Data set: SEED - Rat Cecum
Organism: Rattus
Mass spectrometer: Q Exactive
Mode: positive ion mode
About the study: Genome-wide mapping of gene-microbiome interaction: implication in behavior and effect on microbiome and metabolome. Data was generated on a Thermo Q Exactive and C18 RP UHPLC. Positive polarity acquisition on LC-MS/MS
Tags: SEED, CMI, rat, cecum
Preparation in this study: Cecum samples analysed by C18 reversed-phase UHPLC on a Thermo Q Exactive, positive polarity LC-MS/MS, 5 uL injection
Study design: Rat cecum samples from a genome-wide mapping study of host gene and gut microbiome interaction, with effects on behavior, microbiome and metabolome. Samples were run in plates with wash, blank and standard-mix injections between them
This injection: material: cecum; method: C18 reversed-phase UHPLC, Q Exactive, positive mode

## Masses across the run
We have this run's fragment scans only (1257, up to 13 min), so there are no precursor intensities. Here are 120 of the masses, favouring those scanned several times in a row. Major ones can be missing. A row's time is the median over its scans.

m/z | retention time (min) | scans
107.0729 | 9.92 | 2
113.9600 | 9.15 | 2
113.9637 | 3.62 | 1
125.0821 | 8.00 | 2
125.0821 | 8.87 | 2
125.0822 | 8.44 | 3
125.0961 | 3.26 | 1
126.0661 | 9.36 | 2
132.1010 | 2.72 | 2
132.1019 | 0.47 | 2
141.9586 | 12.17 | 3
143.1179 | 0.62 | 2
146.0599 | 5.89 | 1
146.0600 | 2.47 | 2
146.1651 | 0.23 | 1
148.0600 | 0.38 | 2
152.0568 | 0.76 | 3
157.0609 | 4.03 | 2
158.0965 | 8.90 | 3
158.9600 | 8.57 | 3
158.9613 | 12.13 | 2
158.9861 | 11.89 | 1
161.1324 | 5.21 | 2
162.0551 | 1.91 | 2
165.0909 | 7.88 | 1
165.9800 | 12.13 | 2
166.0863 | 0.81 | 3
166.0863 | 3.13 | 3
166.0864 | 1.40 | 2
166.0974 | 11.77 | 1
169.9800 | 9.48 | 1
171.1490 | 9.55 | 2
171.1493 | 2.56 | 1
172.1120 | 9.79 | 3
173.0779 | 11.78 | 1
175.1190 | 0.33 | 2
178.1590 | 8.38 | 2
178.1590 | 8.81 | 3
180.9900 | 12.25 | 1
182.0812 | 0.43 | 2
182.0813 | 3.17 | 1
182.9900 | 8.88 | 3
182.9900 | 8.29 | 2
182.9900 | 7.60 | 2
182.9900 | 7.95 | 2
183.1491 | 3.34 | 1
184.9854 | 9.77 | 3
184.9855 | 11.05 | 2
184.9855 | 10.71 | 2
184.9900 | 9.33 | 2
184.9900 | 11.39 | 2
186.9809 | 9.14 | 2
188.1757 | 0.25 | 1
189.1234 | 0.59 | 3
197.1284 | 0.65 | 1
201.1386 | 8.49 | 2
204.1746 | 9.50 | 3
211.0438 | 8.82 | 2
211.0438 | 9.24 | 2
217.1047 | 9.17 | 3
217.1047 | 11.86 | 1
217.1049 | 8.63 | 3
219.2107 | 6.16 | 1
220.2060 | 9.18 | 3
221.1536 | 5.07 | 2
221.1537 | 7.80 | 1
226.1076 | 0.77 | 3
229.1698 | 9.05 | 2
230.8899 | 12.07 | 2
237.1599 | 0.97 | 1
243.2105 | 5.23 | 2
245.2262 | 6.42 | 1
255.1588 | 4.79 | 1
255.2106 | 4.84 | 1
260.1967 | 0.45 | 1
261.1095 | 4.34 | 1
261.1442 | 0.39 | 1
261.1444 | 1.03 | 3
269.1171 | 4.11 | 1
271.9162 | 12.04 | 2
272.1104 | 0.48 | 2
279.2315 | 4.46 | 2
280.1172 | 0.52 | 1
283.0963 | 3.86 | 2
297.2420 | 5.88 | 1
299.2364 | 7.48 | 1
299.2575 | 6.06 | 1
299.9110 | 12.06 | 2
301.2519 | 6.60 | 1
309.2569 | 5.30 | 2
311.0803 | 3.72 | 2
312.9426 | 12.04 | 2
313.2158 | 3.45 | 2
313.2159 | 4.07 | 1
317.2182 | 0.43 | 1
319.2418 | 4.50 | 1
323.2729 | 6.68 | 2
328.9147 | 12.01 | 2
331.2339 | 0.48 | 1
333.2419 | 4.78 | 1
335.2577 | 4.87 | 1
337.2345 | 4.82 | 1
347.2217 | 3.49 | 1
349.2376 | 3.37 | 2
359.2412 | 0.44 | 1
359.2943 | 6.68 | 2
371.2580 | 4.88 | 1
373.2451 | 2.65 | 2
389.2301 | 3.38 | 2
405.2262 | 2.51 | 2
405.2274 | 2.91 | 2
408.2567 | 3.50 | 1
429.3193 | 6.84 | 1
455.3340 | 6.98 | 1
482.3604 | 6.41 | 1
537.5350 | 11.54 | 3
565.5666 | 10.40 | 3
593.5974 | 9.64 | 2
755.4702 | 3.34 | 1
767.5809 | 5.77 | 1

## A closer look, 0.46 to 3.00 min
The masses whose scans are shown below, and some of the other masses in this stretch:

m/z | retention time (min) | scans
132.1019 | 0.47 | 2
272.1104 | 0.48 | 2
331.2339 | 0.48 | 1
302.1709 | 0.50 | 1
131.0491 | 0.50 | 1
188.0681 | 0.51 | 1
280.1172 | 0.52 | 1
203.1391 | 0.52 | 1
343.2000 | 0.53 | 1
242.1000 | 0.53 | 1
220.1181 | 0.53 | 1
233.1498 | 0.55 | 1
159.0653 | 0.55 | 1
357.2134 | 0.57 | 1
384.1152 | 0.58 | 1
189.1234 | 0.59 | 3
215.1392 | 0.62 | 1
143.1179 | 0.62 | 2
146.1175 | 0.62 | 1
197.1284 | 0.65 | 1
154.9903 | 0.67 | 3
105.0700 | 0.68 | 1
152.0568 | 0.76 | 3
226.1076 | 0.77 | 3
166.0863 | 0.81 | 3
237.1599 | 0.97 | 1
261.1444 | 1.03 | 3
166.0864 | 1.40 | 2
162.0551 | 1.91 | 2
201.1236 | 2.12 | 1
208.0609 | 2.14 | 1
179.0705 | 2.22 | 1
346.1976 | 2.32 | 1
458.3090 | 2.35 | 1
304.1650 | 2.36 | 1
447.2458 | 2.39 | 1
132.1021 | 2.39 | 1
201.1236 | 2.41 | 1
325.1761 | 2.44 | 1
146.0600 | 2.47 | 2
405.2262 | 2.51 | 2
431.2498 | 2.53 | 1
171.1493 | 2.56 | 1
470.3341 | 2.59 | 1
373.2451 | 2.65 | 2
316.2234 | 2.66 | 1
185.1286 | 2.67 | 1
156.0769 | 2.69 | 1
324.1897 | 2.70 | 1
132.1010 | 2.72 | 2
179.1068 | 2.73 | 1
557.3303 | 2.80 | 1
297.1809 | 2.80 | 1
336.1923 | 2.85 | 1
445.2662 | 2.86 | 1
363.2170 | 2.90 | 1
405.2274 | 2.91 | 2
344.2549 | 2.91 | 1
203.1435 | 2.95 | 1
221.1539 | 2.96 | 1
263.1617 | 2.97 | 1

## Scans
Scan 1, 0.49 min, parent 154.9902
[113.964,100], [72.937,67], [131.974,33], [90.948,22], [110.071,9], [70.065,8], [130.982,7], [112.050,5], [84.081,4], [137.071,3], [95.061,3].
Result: Likely inorganic or metal-containing ion. Confidence 0.80.

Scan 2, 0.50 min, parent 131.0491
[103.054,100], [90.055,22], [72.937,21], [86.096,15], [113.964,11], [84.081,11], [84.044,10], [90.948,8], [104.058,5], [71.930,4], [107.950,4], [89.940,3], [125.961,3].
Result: Neutral losses: CO to 103.054. Small ions: 103.054 C8H7+, 84.081 C5H10N+.

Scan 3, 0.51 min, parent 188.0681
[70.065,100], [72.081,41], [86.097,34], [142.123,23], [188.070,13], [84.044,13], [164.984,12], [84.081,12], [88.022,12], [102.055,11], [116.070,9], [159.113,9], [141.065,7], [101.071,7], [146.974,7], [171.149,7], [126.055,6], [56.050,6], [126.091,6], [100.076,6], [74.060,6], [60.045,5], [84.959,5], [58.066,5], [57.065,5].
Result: Ion formula probably C9H11NNaO2+. Possibly formed in the source. Confidence 0.57.
Annotated peaks: 56.050 C3H6N+; 58.066 C3H8N+; 60.045 C2H6NO+; 70.065 C4H8N+; 74.060 C3H8NO+; 84.044 C4H6NO+; 84.081 C5H10N+; 100.076 C5H10NO+ loss of C4HNaO; 102.055 C4H8NO2+ loss of C5H3Na; 116.070 C5H10NO2+ loss of C4HNa; 126.055 C6H8NO2+ loss of C3H3Na; 188.070 C9H11NNaO2+ (precursor)

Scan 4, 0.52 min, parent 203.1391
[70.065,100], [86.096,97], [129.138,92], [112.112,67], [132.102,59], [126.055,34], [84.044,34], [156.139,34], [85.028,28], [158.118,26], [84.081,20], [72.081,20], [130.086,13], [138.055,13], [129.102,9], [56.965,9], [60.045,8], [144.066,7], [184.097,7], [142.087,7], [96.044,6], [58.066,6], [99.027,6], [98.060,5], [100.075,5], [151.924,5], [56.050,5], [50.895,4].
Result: C9H19N2O3+; most likely C9H18N2O3 as [M+H]+. No structure assigned. Confidence 0.72. Likely class: Carboxylic acids and derivatives.
Annotated peaks: 56.050 C3H6N+; 58.066 C3H8N+; 60.045 C2H6NO+; 70.065 C4H8N+; 72.081 C4H10N+; 84.044 C4H6NO+; 84.081 C5H10N+; 85.028 C4H5O2+; 86.096 C5H12N+; 96.044 C5H6NO+; 98.060 C5H8NO+; 100.075 C5H10NO+; 112.112 C7H14N+ loss of C2H5NO3; 126.055 C6H8NO2+; 129.102 C6H13N2O+ loss of C3H6O2; 129.138 C7H17N2+ loss of C2H2O3; 130.086 C6H12NO2+ loss of C3H7NO; 132.102 C6H14NO2+ loss of C3H5NO; 142.087 C7H12NO2+ loss of C2H7NO; 144.066 C6H10NO3+ loss of C3H9N; 158.118 C8H16NO2+ loss of CH3NO

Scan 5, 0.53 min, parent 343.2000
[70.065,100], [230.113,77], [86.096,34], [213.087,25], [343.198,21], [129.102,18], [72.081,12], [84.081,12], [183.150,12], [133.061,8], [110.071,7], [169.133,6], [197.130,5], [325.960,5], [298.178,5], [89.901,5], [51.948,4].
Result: Small ions: 169.133 C9H17N2O+, 129.102 C6H13N2O+, 110.071 C5H8N3+, 86.096 C5H12N+, 84.081 C5H10N+, 72.081 C4H10N+, 70.065 C4H8N+. Commonly read as 86.096 (leucine or isoleucine immonium), 70.065 (proline immonium), though other structures fit.

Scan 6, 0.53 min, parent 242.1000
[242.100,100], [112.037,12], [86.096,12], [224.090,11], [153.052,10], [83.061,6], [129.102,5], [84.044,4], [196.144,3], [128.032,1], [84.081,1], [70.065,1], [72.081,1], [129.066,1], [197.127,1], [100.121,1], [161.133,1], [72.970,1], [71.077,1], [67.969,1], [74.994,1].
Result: [M+Na]+ of C9H17NO5, probably pantothenic acid, CC(C)(CO)C(O)C(=O)NCCC(=O)O. Confidence 0.87. Likely class: Organooxygen compounds.
Annotated peaks: 70.065 C4H8N+; 72.081 C4H10N+; 84.044 C4H6NO+; 84.081 C5H10N+; 86.096 C5H12N+; 112.037 C3H7NNaO2+; 128.032 C3H7NNaO3+; 153.052 C6H10NaO3+ loss of C3H7NO2; 224.090 C9H15NNaO4+ loss of H2O; 242.100 C9H17NNaO5+ (precursor)
Candidates for C9H17NO5 [M+Na]+, with the chance of each: pantothenic acid, CC(C)(CO)C(O)C(=O)NCCC(=O)O 87%; other 13%

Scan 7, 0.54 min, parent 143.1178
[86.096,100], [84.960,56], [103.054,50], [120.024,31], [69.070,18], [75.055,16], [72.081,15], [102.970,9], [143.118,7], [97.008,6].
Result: C7H15N2O+; most likely C7H14N2O as [M+H]+. No structure assigned. Confidence 0.85.
Annotated peaks: 69.070 C5H9+ loss of C2H6N2O; 72.081 C4H10N+ loss of C3H5NO; 75.055 C2H7N2O+ loss of C5H8; 86.096 C5H12N+ loss of C2H3NO; 143.118 C7H15N2O+ (precursor)

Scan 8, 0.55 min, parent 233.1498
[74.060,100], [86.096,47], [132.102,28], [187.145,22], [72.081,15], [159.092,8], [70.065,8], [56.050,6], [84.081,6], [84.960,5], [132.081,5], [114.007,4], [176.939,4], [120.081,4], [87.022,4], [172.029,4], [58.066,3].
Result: C10H21N2O4+; most likely C10H20N2O4 as [M+H]+. No structure assigned. Confidence 0.95. Likely class: Carboxylic acids and derivatives.
Annotated peaks: 56.050 C3H6N+; 70.065 C4H8N+; 72.081 C4H10N+; 74.060 C3H8NO+; 84.081 C5H10N+; 86.096 C5H12N+; 132.081 C9H10N+; 132.102 C6H14NO2+; 187.145 C9H19N2O2+ loss of CH2O2

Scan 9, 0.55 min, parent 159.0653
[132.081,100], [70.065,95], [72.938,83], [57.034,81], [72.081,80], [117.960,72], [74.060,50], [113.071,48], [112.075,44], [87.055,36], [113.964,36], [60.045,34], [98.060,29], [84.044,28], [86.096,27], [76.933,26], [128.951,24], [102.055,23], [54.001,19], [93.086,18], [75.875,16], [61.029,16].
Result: Small ions: 113.071 C5H9N2O+, 102.055 C4H8NO2+, 98.060 C5H8NO+, 87.055 C3H7N2O+, 84.044 C4H6NO+, 57.034 C3H5O+. Commonly read as 84.044 (glutamate or glutamine fragment), though other structures fit.

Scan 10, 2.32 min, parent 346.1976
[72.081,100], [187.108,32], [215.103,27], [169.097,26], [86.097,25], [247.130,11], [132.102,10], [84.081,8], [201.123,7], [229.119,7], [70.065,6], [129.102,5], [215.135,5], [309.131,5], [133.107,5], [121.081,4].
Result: C15H28N3O6+; most likely C15H27N3O6 as [M+H]+. No structure assigned. Confidence 0.98. Likely class: Polypeptides.
Annotated peaks: 70.065 C4H8N+; 72.081 C4H10N+; 84.081 C5H10N+; 86.097 C5H12N+; 129.102 C6H13N2O+; 132.102 C6H14NO2+; 169.097 C8H13N2O2+; 187.108 C8H15N2O3+; 201.123 C9H17N2O3+; 215.103 C9H15N2O4+; 229.119 C10H17N2O4+; 247.130 C10H19N2O5+ loss of C5H9NO
Candidates for C15H27N3O6 [M+H]+, with the chance of each: Val-Asp-Ile, CCC(C)C(NC(=O)C(CC(=O)O)NC(=O)C(N)C(C)C)C(=O)O 9%; Val-Asp-Leu, CC(C)CC(NC(=O)C(CC(=O)O)NC(=O)C(N)C(C)C)C(=O)O 7%; other 84%

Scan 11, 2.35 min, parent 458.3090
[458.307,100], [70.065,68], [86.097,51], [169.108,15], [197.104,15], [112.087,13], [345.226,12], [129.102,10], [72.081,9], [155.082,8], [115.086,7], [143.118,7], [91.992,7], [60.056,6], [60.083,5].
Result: C20H40N7O5+; most likely C20H39N7O5 as [M+H]+. No structure assigned. Confidence 0.91.
Annotated peaks: 70.065 C4H8N+; 72.081 C4H10N+; 86.097 C5H12N+; 112.087 C5H10N3+; 115.086 C5H11N2O+; 129.102 C6H13N2O+; 143.118 C7H15N2O+; 155.082 C7H11N2O2+; 169.108 C7H13N4O+; 197.104 C8H13N4O2+; 458.307 C20H40N7O5+ (precursor)

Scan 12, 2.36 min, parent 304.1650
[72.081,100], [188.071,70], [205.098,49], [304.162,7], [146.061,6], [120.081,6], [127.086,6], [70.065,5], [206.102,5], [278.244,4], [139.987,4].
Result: [M+H]+ of Val-trp (C16H21N3O3); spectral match. CC(C)C(N)C(=O)NC(Cc1c[nH]c2ccccc12)C(=O)O Isomers are not excluded. (Organic acids and derivatives / Carboxylic acids and derivatives).
Annotated peaks: 70.065 C4H8N+; 72.081 C4H10N+ valine immonium; 120.081 C8H10N+; 127.086 C6H11N2O+; 146.061 C9H8NO+; 188.071 C11H10NO2+; 205.098 C11H13N2O2+ loss of C5H9NO

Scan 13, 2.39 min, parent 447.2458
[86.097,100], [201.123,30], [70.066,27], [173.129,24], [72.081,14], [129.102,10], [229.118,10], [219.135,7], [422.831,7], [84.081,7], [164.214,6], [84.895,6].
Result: C19H35N4O8+; most likely C19H34N4O8 as [M+H]+. No structure assigned. Confidence 0.90. Likely class: Polypeptides.
Annotated peaks: 70.066 C4H8N+; 72.081 C4H10N+; 84.081 C5H10N+; 86.097 C5H12N+; 129.102 C6H13N2O+; 173.129 C8H17N2O2+; 201.123 C9H17N2O3+; 219.135 C9H19N2O4+; 229.118 C10H17N2O4+
Candidates for C19H34N4O8 [M+H]+, with the chance of each: CCC(C)C(NC(=O)C(CO)NC(=O)C(CC(=O)O)NC(=O)C(N)CC(C)C)C(=O)O (in silico) 8%; CC(C)CC(N)C(=O)NC(CC(=O)O)C(=O)NC(CO)C(=O)NC(CC(C)C)C(=O)O (in silico) 4%; other 88%

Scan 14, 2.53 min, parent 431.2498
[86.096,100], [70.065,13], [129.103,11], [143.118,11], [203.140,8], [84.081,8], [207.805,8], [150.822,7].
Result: C19H35N4O7+; most likely C19H34N4O7 as [M+H]+. No structure assigned. Confidence 0.94.
Annotated peaks: 70.065 C4H8N+; 84.081 C5H10N+; 86.096 C5H12N+; 129.103 C6H13N2O+; 143.118 C7H15N2O+

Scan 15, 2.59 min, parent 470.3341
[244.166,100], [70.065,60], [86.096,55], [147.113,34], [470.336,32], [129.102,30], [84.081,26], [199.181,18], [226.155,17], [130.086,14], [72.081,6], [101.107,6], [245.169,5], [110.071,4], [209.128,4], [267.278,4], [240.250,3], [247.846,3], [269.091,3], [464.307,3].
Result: C23H44N5O5+; most likely C23H43N5O5 as [M+H]+. No structure assigned. Confidence 0.99. Likely class: Polypeptides.
Annotated peaks: 70.065 C4H8N+; 72.081 C4H10N+; 84.081 C5H10N+; 86.096 C5H12N+; 101.107 C5H13N2+; 129.102 C6H13N2O+; 130.086 C6H12NO2+; 147.113 C6H15N2O2+; 199.181 C11H23N2O+; 226.155 C11H20N3O2+; 244.166 C11H22N3O3+; 470.336 C23H44N5O5+ (precursor)

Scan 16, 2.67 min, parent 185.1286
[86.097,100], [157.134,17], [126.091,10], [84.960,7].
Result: Composition C9H17N2O2+; not identified further. Confidence 1.00. Likely class: Carboxylic acids and derivatives.
Annotated peaks: 86.097 C5H12N+ loss of C4H5NO2; 126.091 C7H12NO+ loss of C2H5NO; 157.134 C8H17N2O+ loss of CO

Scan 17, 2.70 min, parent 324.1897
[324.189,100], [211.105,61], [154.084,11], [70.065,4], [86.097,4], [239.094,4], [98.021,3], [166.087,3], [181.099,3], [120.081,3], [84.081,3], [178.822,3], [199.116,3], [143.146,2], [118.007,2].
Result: C14H27N3NaO4+; most likely C14H27N3O4 as [M+Na]+. No structure assigned. Confidence 0.94.
Annotated peaks: 70.065 C4H8N+; 84.081 C5H10N+; 86.097 C5H12N+; 98.021 C2H5NNaO2+; 120.081 C8H10N+; 154.084 C6H13NNaO2+; 166.087 C9H12NO2+; 211.105 C8H16N2NaO3+; 324.189 C14H27N3NaO4+ (precursor)

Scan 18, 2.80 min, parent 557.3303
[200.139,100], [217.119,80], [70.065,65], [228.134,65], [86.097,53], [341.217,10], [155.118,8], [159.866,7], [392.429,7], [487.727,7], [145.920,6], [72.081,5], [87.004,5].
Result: C25H45N6O8+; most likely C25H44N6O8 as [M+H]+. No structure assigned. Confidence 0.92. Likely class: Polypeptides.
Annotated peaks: 70.065 C4H8N+; 72.081 C4H10N+; 86.097 C5H12N+; 155.118 C8H15N2O+; 200.139 C9H18N3O2+; 228.134 C10H18N3O3+

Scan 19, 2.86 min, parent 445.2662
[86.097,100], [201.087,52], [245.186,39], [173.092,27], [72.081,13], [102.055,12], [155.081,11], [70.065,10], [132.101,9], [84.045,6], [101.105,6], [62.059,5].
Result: C20H37N4O7+; most likely C20H36N4O7 as [M+H]+. No structure assigned. Confidence 0.99. Likely class: Polypeptides.
Annotated peaks: 62.059 C2H8NO+; 70.065 C4H8N+; 72.081 C4H10N+; 84.045 C4H6NO+; 86.097 C5H12N+; 102.055 C4H8NO2+; 132.101 C6H14NO2+; 155.081 C7H11N2O2+; 173.092 C7H13N2O3+; 201.087 C8H13N2O4+; 245.186 C12H25N2O3+

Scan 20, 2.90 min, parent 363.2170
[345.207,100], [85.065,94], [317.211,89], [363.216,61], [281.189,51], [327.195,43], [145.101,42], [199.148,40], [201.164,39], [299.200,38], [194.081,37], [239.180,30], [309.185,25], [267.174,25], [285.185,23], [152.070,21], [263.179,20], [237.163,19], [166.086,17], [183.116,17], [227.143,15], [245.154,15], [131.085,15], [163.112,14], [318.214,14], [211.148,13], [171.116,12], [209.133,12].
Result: C21H31O5+; most likely C21H30O5 as [M+H]+. No structure assigned. Confidence 0.91. Likely class: Steroids and steroid derivatives.
Annotated peaks: 85.065 C5H9O+; 131.085 C10H11+; 145.101 C11H13+; 163.112 C11H15O+; 171.116 C13H15+; 183.116 C14H15+; 199.148 C15H19+; 201.164 C15H21+; 211.148 C16H19+; 227.143 C16H19O+; 237.163 C18H21+; 239.180 C18H23+; 245.154 C16H21O2+; 263.179 C20H23+; 267.174 C19H23O+; 281.189 C20H25O+; 285.185 C19H25O2+ loss of C2H6O3; 299.200 C20H27O2+ loss of CH2O2 + H2O; 309.185 C21H25O2+ loss of 3 H2O; 317.211 C20H29O3+ loss of CH2O2; 327.195 C21H27O3+ loss of 2 H2O; 345.207 C21H29O4+ loss of H2O; 363.216 C21H31O5+ (precursor)
Candidates for C21H30O5 [M+H]+, with the chance of each: 5beta-Dihydroaldosterone, CC12CCC(=O)CC1CCC1C2C(O)CC2(C=O)C(C(=O)CO)CCC12 10%; CC(=O)C1CCC2C3CCC4CC(=O)CCC4(C)C3C(O)CC12C(=O)O 5%; other 85%

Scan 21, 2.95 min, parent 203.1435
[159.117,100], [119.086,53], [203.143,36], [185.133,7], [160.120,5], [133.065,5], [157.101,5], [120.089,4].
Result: Composition C14H19O+; not identified further. Confidence 0.99.
Annotated peaks: 119.086 C9H11+ loss of C5H8O; 133.065 C9H9O+ loss of C5H10; 157.101 C12H13+ loss of C2H6O; 159.117 C12H15+ loss of C2H4O; 185.133 C14H17+ loss of H2O; 203.143 C14H19O+ (precursor)

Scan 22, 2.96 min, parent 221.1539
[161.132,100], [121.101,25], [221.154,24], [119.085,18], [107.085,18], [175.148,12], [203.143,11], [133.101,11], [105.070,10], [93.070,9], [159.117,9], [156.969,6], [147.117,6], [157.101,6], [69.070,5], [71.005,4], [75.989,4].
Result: C14H21O2+; most likely C14H20O2 as [M+H]+. No structure assigned. Confidence 0.82.
Annotated peaks: 69.070 C5H9+; 93.070 C7H9+; 105.070 C8H9+; 107.085 C8H11+; 119.085 C9H11+; 121.101 C9H13+; 133.101 C10H13+ loss of C4H8O2; 147.117 C11H15+ loss of C3H6O2; 157.101 C12H13+; 159.117 C12H15+ loss of C2H6O2; 161.132 C12H17+ loss of C2H4O2; 175.148 C13H19+ loss of CH2O2; 203.143 C14H19O+ loss of H2O; 221.154 C14H21O2+ (precursor)

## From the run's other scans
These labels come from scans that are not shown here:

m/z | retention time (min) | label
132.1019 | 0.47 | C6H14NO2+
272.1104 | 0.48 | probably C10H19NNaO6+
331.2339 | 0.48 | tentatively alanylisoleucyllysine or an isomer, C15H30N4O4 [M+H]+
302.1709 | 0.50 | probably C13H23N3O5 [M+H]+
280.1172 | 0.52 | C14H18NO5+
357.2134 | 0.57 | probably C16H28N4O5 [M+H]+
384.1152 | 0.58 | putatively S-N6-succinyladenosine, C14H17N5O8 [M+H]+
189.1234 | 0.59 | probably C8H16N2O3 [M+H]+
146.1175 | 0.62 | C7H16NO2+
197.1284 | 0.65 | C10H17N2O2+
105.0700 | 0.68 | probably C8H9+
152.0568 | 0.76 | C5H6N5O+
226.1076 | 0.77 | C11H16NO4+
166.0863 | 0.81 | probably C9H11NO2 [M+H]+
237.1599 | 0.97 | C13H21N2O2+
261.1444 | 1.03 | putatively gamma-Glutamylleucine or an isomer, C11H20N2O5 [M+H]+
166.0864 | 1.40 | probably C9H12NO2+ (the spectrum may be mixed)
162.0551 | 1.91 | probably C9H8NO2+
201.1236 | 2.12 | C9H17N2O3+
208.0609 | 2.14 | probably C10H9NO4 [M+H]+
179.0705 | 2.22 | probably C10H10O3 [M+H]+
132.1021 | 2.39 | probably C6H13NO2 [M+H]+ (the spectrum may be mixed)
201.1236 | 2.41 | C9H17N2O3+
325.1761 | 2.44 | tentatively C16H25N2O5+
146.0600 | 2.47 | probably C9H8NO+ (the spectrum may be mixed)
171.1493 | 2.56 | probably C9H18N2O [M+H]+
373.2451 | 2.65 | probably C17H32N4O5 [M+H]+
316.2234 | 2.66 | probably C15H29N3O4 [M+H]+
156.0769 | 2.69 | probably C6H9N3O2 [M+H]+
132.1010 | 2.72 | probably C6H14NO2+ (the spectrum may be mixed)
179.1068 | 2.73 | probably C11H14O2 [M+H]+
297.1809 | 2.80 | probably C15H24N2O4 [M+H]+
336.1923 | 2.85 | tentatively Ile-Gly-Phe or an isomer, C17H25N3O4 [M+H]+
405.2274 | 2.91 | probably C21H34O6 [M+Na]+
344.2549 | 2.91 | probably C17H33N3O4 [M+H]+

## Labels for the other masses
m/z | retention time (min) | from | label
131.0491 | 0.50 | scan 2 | unknown
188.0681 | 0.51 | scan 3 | tentatively C9H11NNaO2+
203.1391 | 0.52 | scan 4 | probably C9H18N2O3 [M+H]+
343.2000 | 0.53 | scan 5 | unknown
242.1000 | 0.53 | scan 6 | likely pantothenic acid, C9H17NO5 [M+Na]+
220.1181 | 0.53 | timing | probably [M+H]+ of the molecule that gives 242.1000 (likely pantothenic acid)
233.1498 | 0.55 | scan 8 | probably C10H20N2O4 [M+H]+
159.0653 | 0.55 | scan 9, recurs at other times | unknown (perhaps background, or a peak's tail)
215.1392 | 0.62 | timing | probably [M+H-H2O]+ of the molecule that gives 233.1498 (C10H20N2O4)
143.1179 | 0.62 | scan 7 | probably C7H14N2O [M+H]+
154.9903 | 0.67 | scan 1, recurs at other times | probably an inorganic or metal-containing ion (perhaps background, or a peak's tail)
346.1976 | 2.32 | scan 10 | probably C15H27N3O6 [M+H]+
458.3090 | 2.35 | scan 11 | probably C20H39N7O5 [M+H]+
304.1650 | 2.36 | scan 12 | putatively Val-trp, C16H21N3O3 [M+H]+
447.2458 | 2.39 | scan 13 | probably C19H34N4O8 [M+H]+
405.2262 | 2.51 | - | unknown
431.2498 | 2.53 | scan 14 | probably C19H34N4O7 [M+H]+
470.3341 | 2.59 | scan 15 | probably C23H43N5O5 [M+H]+
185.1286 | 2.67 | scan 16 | C9H17N2O2+
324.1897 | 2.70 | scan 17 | probably C14H27N3O4 [M+Na]+
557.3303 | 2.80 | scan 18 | probably C25H44N6O8 [M+H]+
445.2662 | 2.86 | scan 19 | probably C20H36N4O7 [M+H]+
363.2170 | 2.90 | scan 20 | probably C21H30O5 [M+H]+
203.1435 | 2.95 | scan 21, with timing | probably [M+H-H2O]+ of the molecule that gives 221.1539 (C14H20O2)
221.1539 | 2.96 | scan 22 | probably C14H20O2 [M+H]+
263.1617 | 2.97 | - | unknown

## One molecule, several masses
- At 0.53 min, 2 masses probably come from one molecule, likely pantothenic acid (C9H17NO5): 242.1000 [M+Na]+ and 220.1181 [M+H]+.
- At 0.55 min, 2 masses probably come from one molecule, C10H20N2O4: 233.1498 [M+H]+ and 215.1392 [M+H-H2O]+.
- At 2.96 min, 2 masses probably come from one molecule, C14H20O2: 221.1539 [M+H]+ and 203.1435 [M+H-H2O]+.